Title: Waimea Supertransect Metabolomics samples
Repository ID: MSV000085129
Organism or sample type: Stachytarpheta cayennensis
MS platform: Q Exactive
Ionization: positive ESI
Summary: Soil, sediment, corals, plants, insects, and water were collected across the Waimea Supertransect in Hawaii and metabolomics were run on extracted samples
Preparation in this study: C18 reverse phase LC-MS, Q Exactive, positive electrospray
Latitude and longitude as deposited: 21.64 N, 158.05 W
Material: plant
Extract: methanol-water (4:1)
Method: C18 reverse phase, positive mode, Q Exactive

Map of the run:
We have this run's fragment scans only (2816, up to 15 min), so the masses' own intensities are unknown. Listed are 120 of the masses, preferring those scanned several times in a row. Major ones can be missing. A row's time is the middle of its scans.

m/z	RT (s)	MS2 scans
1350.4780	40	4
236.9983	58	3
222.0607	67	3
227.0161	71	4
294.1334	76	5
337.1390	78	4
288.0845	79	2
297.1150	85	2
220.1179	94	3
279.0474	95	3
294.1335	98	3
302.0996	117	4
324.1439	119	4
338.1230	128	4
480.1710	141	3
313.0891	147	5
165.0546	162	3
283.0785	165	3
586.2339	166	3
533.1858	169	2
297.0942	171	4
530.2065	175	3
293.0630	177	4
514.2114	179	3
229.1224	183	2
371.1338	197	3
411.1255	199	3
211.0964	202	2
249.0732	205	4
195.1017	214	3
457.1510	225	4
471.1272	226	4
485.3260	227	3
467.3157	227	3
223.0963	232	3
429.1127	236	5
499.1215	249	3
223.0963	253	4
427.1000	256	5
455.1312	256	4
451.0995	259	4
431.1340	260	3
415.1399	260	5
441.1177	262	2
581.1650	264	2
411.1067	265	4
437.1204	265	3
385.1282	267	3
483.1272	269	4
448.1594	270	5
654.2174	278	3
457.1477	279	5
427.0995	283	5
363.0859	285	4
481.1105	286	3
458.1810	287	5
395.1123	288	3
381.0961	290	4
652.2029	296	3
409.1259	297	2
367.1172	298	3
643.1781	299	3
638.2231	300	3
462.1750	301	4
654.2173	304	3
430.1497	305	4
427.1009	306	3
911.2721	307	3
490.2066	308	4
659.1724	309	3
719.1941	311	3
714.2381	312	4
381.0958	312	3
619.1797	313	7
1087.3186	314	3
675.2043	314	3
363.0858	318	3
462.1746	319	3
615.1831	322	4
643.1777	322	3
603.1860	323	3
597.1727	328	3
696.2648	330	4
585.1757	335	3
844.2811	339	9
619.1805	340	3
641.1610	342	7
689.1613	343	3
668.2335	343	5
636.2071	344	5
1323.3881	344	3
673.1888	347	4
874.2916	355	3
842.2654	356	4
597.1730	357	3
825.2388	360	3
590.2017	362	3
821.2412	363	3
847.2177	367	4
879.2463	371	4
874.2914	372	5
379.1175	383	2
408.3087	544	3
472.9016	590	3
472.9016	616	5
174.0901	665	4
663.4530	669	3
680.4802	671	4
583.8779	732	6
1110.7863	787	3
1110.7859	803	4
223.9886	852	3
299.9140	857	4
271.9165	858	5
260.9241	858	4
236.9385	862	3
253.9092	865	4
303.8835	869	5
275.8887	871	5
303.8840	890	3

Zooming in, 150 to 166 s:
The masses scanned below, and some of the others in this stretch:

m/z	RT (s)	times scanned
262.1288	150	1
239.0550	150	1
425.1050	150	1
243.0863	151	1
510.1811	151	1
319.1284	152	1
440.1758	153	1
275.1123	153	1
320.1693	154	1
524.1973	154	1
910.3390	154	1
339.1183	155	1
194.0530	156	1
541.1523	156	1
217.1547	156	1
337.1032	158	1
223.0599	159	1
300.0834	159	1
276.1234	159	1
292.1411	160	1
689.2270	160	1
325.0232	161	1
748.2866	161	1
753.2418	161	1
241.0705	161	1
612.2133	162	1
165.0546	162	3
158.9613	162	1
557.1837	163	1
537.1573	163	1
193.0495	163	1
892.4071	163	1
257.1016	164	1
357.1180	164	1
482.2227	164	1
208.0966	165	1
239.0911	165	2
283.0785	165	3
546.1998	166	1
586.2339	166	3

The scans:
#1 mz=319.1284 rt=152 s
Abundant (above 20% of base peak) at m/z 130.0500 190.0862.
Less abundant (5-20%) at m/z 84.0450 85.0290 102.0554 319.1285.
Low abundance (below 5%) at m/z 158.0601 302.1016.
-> Likely formula C16H18N2O5 ([M+H]+, ion C16H19N2O5+). Likely class: Carboxylic acids and derivatives.
Assigned peaks:
  84.0450 = C4H6NO+
  85.0290 = C4H5O2+
  102.0554 = C4H8NO2+
  130.0500 = C5H8NO3+
  190.0862 = C11H12NO2+
  319.1285 = precursor

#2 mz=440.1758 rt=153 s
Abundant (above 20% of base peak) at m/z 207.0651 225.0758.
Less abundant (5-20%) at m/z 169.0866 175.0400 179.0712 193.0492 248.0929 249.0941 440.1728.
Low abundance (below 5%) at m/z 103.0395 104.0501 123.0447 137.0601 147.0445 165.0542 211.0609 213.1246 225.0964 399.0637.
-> [M+NH4]+ of C17H26O12; probably Lamiide, COC(=O)C1=COC(OC2OC(CO)C(O)C(O)C2O)C2C1(O)CC(O)C2(C)O or a near isomer. Likely class: Prenol lipids.
Structure candidates for C17H26O12 [M+NH4]+, most likely first:
  Lamiide, COC(=O)C1=COC(OC2OC(CO)C(O)C(O)C2O)C2C1(O)CC(O)C2(C)O 0.19
  other 0.81
Assigned peaks:
  137.0601 = C8H9O2+
  147.0445 = C9H7O2+
  169.0866 = C9H13O3+
  175.0400 = C10H7O3+
  179.0712 = C10H11O3+
  193.0492 = C10H9O4+
  207.0651 = C11H11O4+
  225.0758 = C11H13O5+
  440.1728 = precursor

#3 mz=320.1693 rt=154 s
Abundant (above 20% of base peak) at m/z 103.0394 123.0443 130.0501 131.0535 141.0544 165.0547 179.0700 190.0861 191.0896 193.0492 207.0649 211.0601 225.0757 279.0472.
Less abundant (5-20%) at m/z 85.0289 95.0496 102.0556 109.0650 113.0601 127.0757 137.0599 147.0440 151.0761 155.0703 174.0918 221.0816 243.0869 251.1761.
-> Tentative composition C14H26NO7+.
Assigned peaks:
  85.0289 = C4H5O2+
  95.0496 = C6H7O+
  103.0394 = C4H7O3+
  109.0650 = C7H9O+
  113.0601 = C6H9O2+
  123.0443 = C7H7O2+
  127.0757 = C7H11O2+
  137.0599 = C8H9O2+
  141.0544 = C7H9O3+
  147.0440 = C9H7O2+
  151.0761 = C9H11O2+
  155.0703 = C8H11O3+
  165.0547 = C9H9O3+
  174.0918 = C11H12NO+
  190.0861 = C11H12NO2+
  207.0649 = C11H11O4+
  221.0816 = C12H13O4+
  225.0757 = C11H13O5+
  243.0869 = C11H15O6+

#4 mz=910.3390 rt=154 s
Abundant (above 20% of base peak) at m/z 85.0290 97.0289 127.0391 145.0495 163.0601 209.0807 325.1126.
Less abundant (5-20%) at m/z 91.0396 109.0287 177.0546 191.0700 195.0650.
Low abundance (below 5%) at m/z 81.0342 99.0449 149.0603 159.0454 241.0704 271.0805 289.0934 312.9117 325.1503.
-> Likely formula C35H56O26 ([M+NH4]+, ion C35H60NO26+).
Assigned peaks:
  85.0290 = C4H5O2+
  91.0396 = C3H7O3+
  97.0289 = C5H5O2+
  109.0287 = C6H5O2+
  127.0391 = C6H7O3+
  145.0495 = C6H9O4+
  163.0601 = C6H11O5+
  177.0546 = C10H9O3+
  191.0700 = C11H11O3+
  195.0650 = C10H11O4+
  209.0807 = C11H13O4+

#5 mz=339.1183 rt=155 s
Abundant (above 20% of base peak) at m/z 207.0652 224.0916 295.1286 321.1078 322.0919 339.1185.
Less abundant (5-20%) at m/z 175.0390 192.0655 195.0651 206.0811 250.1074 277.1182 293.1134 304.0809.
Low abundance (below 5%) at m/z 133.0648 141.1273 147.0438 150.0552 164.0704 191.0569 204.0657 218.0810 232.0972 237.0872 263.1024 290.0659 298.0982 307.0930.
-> Composition C15H19N2O7+; not identified further. Likely class: Carboxylic acids and derivatives.
Assigned peaks:
  147.0438 = C9H7O2+
  150.0552 = C8H8NO2+
  164.0704 = C9H10NO2+
  175.0390 = C10H7O3+
  192.0655 = C10H10NO3+
  195.0651 = C10H11O4+
  204.0657 = C11H10NO3+
  206.0811 = C11H12NO3+
  207.0652 = C11H11O4+
  218.0810 = C12H12NO3+
  224.0916 = C11H14NO4+
  237.0872 = C11H13N2O4+
  250.1074 = C13H16NO4+ loss of C2H3NO3
  263.1024 = C13H15N2O4+ loss of C2H4O3
  277.1182 = C14H17N2O4+ loss of CH2O3
  293.1134 = C14H17N2O5+ loss of CH2O2
  295.1286 = C14H19N2O5+ loss of CO2
  307.0930 = C14H15N2O6+ loss of CH4O
  322.0919 = C15H16NO7+ loss of NH3
  339.1185 = precursor

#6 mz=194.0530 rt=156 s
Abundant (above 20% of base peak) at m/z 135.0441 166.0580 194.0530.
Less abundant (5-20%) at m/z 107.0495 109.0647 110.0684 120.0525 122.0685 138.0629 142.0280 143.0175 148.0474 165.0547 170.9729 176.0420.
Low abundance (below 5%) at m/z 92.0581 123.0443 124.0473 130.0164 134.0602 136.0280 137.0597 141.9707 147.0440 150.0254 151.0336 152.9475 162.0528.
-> Composition C10H9O4+; not identified further. The selected precursor is its M+1 isotope peak.

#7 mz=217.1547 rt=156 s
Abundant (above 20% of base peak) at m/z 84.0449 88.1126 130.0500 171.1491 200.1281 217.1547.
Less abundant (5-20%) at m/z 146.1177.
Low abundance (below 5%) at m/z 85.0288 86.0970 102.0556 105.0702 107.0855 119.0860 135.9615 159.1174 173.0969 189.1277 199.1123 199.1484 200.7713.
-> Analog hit: Theanine | CCNC(=O)CCC(N)C(=O)O | [M+H]+ | delta +42.0470 | +C3H6. (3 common, 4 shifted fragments) Formula C10H20N2O3, [M+H]+. The formula is firmer than the structure.
Assigned peaks:
  84.0449 = C4H6NO+
  85.0288 = C4H5O2+
  88.1126 = C5H14N+
  130.0500 = C5H8NO3+ loss of C5H13N
  171.1491 = C9H19N2O+ loss of CH2O2
  200.1281 = C10H18NO3+ loss of NH3
  217.1547 = precursor

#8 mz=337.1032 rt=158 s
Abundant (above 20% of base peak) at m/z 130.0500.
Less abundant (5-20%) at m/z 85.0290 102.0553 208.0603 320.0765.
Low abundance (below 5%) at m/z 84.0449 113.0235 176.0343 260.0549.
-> Tentative composition C15H17N2O7+. Likely class: Carboxylic acids and derivatives.
Assigned peaks:
  84.0449 = C4H6NO+
  85.0290 = C4H5O2+
  102.0553 = C4H8NO2+
  130.0500 = C5H8NO3+
  208.0603 = C10H10NO4+
  320.0765 = C15H14NO7+ loss of NH3

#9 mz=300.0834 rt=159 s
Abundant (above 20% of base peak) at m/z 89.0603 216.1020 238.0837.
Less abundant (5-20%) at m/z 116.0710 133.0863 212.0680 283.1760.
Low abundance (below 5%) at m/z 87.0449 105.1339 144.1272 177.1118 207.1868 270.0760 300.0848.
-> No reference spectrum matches. No confident formula. Low-mass fragments fit 133.0863 C6H13O3+, 116.0710 C5H10NO2+, 89.0603 C4H9O2+. Commonly read as 89.0603 (polyethylene glycol unit), though other structures fit.

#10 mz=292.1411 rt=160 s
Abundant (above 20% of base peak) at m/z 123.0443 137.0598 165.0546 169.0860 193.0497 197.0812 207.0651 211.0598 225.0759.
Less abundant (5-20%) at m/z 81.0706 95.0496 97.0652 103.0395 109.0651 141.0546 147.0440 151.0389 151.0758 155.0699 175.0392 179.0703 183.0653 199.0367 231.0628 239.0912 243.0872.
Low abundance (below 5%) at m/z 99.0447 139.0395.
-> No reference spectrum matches. No confident formula. Low-mass fragments fit 141.0546 C7H9O3+, 109.0651 C7H9O+, 103.0395 C4H7O3+, 97.0652 C6H9O+, 95.0496 C6H7O+, 81.0706 C6H9+.

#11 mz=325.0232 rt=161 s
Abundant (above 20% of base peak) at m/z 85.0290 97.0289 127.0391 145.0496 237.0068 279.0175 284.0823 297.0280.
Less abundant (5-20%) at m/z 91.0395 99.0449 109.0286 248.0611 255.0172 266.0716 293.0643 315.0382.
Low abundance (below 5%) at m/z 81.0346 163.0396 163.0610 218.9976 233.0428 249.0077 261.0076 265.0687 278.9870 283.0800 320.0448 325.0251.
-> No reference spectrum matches. Formula candidates: C10H13O10S+, score 0.39. Mass differences fit CH2O2 to 279.0175. Low-mass fragments fit 127.0391 C6H7O3+, 109.0286 C6H5O2+, 97.0289 C5H5O2+, 91.0395 C3H7O3+, 85.0290 C4H5O2+.

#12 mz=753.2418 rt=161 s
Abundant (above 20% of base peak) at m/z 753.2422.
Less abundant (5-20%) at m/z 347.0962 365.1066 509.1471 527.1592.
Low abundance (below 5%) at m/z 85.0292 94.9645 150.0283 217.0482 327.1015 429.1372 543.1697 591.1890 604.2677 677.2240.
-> Likely formula C29H46O21 ([M+Na]+, ion C29H46NaO21+).
Assigned peaks:
  85.0292 = C4H5O2+
  217.0482 = C10H10NaO4+
  327.1015 = C22H15O3+
  347.0962 = C12H20NaO10+
  365.1066 = C12H22NaO11+
  429.1372 = C17H26NaO11+
  527.1592 = C18H32NaO16+
  543.1697 = C22H32NaO14+
  753.2422 = precursor

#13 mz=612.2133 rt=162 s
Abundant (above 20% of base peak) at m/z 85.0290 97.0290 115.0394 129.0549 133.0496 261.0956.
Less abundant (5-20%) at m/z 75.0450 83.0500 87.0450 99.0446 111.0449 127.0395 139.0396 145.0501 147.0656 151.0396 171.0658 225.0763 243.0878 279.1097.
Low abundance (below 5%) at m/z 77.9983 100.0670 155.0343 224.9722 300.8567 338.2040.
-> Likely formula C24H34O17 ([M+NH4]+, ion C24H38NO17+). Likely class: Organooxygen compounds.
Assigned peaks:
  75.0450 = C3H7O2+
  83.0500 = C5H7O+
  85.0290 = C4H5O2+
  87.0450 = C4H7O2+
  97.0290 = C5H5O2+
  99.0446 = C5H7O2+
  111.0449 = C6H7O2+
  115.0394 = C5H7O3+
  127.0395 = C6H7O3+
  129.0549 = C6H9O3+
  133.0496 = C5H9O4+
  139.0396 = C7H7O3+
  145.0501 = C6H9O4+
  147.0656 = C6H11O4+
  151.0396 = C8H7O3+
  155.0343 = C7H7O4+
  171.0658 = C8H11O4+
  225.0763 = C11H13O5+
  243.0878 = C11H15O6+

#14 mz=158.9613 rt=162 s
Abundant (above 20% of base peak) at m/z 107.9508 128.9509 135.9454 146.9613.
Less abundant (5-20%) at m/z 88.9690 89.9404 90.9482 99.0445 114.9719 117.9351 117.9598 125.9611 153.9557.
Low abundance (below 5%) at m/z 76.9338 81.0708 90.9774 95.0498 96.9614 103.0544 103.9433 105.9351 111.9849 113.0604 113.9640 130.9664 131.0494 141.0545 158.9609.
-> Likely salt cluster ion.

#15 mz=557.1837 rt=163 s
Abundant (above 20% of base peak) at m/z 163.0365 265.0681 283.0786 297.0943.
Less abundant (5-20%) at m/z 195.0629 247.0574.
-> Tentative composition C23H34NaO14+.
Assigned peaks:
  163.0365 = C7H8NaO3+
  195.0629 = C8H12NaO4+
  247.0574 = C11H12NaO5+
  265.0681 = C11H14NaO6+
  283.0786 = C11H16NaO7+
  297.0943 = C12H18NaO7+

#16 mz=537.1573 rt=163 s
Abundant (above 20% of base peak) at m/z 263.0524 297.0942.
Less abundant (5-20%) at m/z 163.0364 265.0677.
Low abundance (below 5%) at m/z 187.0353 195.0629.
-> Likely formula C23H30O13 ([M+Na]+, ion C23H30NaO13+).
Assigned peaks:
  163.0364 = C7H8NaO3+
  195.0629 = C8H12NaO4+
  263.0524 = C11H12NaO6+

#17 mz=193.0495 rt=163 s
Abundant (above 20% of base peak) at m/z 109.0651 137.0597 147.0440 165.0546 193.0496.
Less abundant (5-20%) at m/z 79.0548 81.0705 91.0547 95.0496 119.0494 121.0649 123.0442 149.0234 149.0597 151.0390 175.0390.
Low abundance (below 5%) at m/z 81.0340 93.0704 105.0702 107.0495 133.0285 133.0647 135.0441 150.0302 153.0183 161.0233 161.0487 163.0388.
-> Level 3: related to the [M+H]+ ion of a known compound, Cc1oc(=O)c2c(O)cc(O)c(C=O)c2c1C, with -C2H2O (-42.0106 Da). (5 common, 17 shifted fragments) That gives C10H8O4 ([M+H]+). The scaffold is a hypothesis.
Assigned peaks:
  79.0548 = C6H7+
  91.0547 = C7H7+
  93.0704 = C7H9+ loss of C3O4
  95.0496 = C6H7O+ loss of C4H2O3
  105.0702 = C8H9+ loss of C2O4
  107.0495 = C7H7O+ loss of C3H2O3
  109.0651 = C7H9O+ loss of C3O3
  119.0494 = C8H7O+ loss of C2H2O3
  121.0649 = C8H9O+ loss of C2O3
  123.0442 = C7H7O2+ loss of C3H2O2
  133.0285 = C8H5O2+ loss of C2H4O2
  135.0441 = C8H7O2+ loss of C2H2O2
  137.0597 = C8H9O2+ loss of C2O2
  147.0440 = C9H7O2+ loss of CH2O2
  149.0234 = C8H5O3+ loss of C2H4O
  149.0597 = C9H9O2+ loss of CO2
  151.0390 = C8H7O3+ loss of C2H2O
  163.0388 = C9H7O3+ loss of CH2O
  165.0546 = C9H9O3+ loss of CO
  175.0390 = C10H7O3+ loss of H2O
  193.0496 = precursor

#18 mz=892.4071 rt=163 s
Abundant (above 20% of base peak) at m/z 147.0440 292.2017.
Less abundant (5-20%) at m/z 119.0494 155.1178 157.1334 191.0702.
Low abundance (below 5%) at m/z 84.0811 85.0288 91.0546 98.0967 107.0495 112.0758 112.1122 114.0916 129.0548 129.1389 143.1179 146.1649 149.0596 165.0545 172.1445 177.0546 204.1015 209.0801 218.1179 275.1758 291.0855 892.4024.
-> Tentative composition C43H62N3O17+.
Assigned peaks:
  85.0288 = C4H5O2+
  119.0494 = C8H7O+
  147.0440 = C9H7O2+
  155.1178 = C8H15N2O+
  157.1334 = C8H17N2O+
  172.1445 = C8H18N3O+
  191.0702 = C11H11O3+
  218.1179 = C13H16NO2+
  275.1758 = C16H23N2O2+
  892.4024 = precursor

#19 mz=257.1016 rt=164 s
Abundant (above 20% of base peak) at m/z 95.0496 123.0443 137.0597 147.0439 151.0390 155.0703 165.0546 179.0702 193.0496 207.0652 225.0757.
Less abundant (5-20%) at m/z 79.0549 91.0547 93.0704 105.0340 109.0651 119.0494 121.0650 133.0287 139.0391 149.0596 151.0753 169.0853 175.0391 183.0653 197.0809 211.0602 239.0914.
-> Likely formula C12H16O6 ([M+H]+, ion C12H17O6+).
Assigned peaks:
  79.0549 = C6H7+
  91.0547 = C7H7+
  93.0704 = C7H9+
  95.0496 = C6H7O+
  105.0340 = C7H5O+
  109.0651 = C7H9O+
  119.0494 = C8H7O+
  121.0650 = C8H9O+
  123.0443 = C7H7O2+
  133.0287 = C8H5O2+
  137.0597 = C8H9O2+
  139.0391 = C7H7O3+
  147.0439 = C9H7O2+
  149.0596 = C9H9O2+
  151.0390 = C8H7O3+
  151.0753 = C9H11O2+
  155.0703 = C8H11O3+
  165.0546 = C9H9O3+ loss of C3H8O3
  175.0391 = C10H7O3+
  179.0702 = C10H11O3+ loss of C2H6O3
  183.0653 = C9H11O4+ loss of C3H6O2
  193.0496 = C10H9O4+
  197.0809 = C10H13O4+ loss of C2H4O2
  207.0652 = C11H11O4+
  211.0602 = C10H11O5+ loss of C2H6O
  225.0757 = C11H13O5+ loss of CH4O
  239.0914 = C12H15O5+ loss of H2O

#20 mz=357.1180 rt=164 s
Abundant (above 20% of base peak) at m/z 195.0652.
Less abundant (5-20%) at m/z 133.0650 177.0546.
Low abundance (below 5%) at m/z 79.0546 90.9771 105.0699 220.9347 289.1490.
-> Likely formula C16H20O9 ([M+H]+, ion C16H21O9+).
Structure candidates for C16H20O9 [M+H]+, most likely first:
  Gentiopicroside, C=CC1C2=CCOC(=O)C2=COC1OC1OC(CO)C(O)C(O)C1O 0.26
  Feruloyl Hexoside, COc1cc(C=CC(=O)OC2OC(CO)C(O)C(O)C2O)ccc1O 0.04
  other 0.70
Assigned peaks:
  133.0650 = C9H9O+
  177.0546 = C10H9O3+
  195.0652 = C10H11O4+

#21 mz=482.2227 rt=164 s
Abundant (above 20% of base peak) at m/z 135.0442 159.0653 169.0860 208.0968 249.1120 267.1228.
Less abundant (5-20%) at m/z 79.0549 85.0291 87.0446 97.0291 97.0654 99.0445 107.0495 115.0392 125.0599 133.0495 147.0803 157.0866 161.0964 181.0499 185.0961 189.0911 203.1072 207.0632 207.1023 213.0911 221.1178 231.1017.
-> Tentative composition C20H36NO12+.
Assigned peaks:
  79.0549 = C6H7+
  85.0291 = C4H5O2+
  87.0446 = C4H7O2+
  97.0291 = C5H5O2+
  97.0654 = C6H9O+
  99.0445 = C5H7O2+
  107.0495 = C7H7O+
  115.0392 = C5H7O3+
  125.0599 = C7H9O2+
  133.0495 = C5H9O4+
  135.0442 = C8H7O2+
  147.0803 = C10H11O+
  157.0866 = C8H13O3+
  159.0653 = C7H11O4+
  161.0964 = C11H13O+
  169.0860 = C9H13O3+
  181.0499 = C9H9O4+
  185.0961 = C13H13O+
  189.0911 = C12H13O2+
  203.1072 = C13H15O2+
  207.1023 = C12H15O3+
  208.0968 = C11H14NO3+
  213.0911 = C14H13O2+
  221.1178 = C13H17O3+
  231.1017 = C14H15O3+
  249.1120 = C14H17O4+

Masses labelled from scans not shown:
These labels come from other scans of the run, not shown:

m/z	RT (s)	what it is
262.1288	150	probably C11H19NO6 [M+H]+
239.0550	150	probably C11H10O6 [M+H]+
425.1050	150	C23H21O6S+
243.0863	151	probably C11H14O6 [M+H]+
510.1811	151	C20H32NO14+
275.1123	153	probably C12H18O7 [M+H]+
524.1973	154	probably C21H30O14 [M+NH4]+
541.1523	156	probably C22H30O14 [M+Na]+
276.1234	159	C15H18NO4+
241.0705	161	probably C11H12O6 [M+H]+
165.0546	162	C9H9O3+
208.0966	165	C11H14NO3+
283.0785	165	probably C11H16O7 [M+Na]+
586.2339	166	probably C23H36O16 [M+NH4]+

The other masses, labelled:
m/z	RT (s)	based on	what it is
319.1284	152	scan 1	probably C16H18N2O5 [M+H]+
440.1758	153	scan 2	likely Lamiide or an isomer, C17H26O12 [M+NH4]+
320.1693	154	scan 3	tentatively C14H26NO7+
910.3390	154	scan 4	probably C35H56O26 [M+NH4]+
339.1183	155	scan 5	C15H19N2O7+
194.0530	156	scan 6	perhaps an isotope peak of C10H9O4+
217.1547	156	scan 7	probably C10H20N2O3 [M+H]+
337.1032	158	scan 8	tentatively C15H17N2O7+
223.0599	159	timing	probably [M+H-H2O]+ of the molecule that gives 241.0705 (C11H12O6)
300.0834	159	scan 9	no label
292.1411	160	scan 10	no label
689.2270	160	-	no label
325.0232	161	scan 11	no label
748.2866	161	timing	probably [M+NH4]+ of the molecule that gives 753.2418 (C29H46O21)
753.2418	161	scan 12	probably C29H46O21 [M+Na]+
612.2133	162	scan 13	probably C24H34O17 [M+NH4]+
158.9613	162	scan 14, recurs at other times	probably a salt cluster ion (perhaps background, or a peak's tail)
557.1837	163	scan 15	tentatively C23H34NaO14+
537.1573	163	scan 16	probably C23H30O13 [M+Na]+
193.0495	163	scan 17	probably C10H8O4 [M+H]+
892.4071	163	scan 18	tentatively C43H62N3O17+
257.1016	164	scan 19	probably C12H16O6 [M+H]+
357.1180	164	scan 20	probably C16H20O9 [M+H]+
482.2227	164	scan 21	tentatively C20H36NO12+
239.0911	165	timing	probably [M+H-H2O]+ of the molecule that gives 257.1016 (C12H16O6)
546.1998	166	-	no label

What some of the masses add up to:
- At 161 s, 2 masses probably come from one molecule, C29H46O21: 753.2418 [M+Na]+ and 748.2866 [M+NH4]+.
- At 161 s, 2 masses probably come from one molecule, C11H12O6: 241.0705 [M+H]+ and 223.0599 [M+H-H2O]+.
- At 164 s, 2 masses probably come from one molecule, C12H16O6: 257.1016 [M+H]+ and 239.0911 [M+H-H2O]+.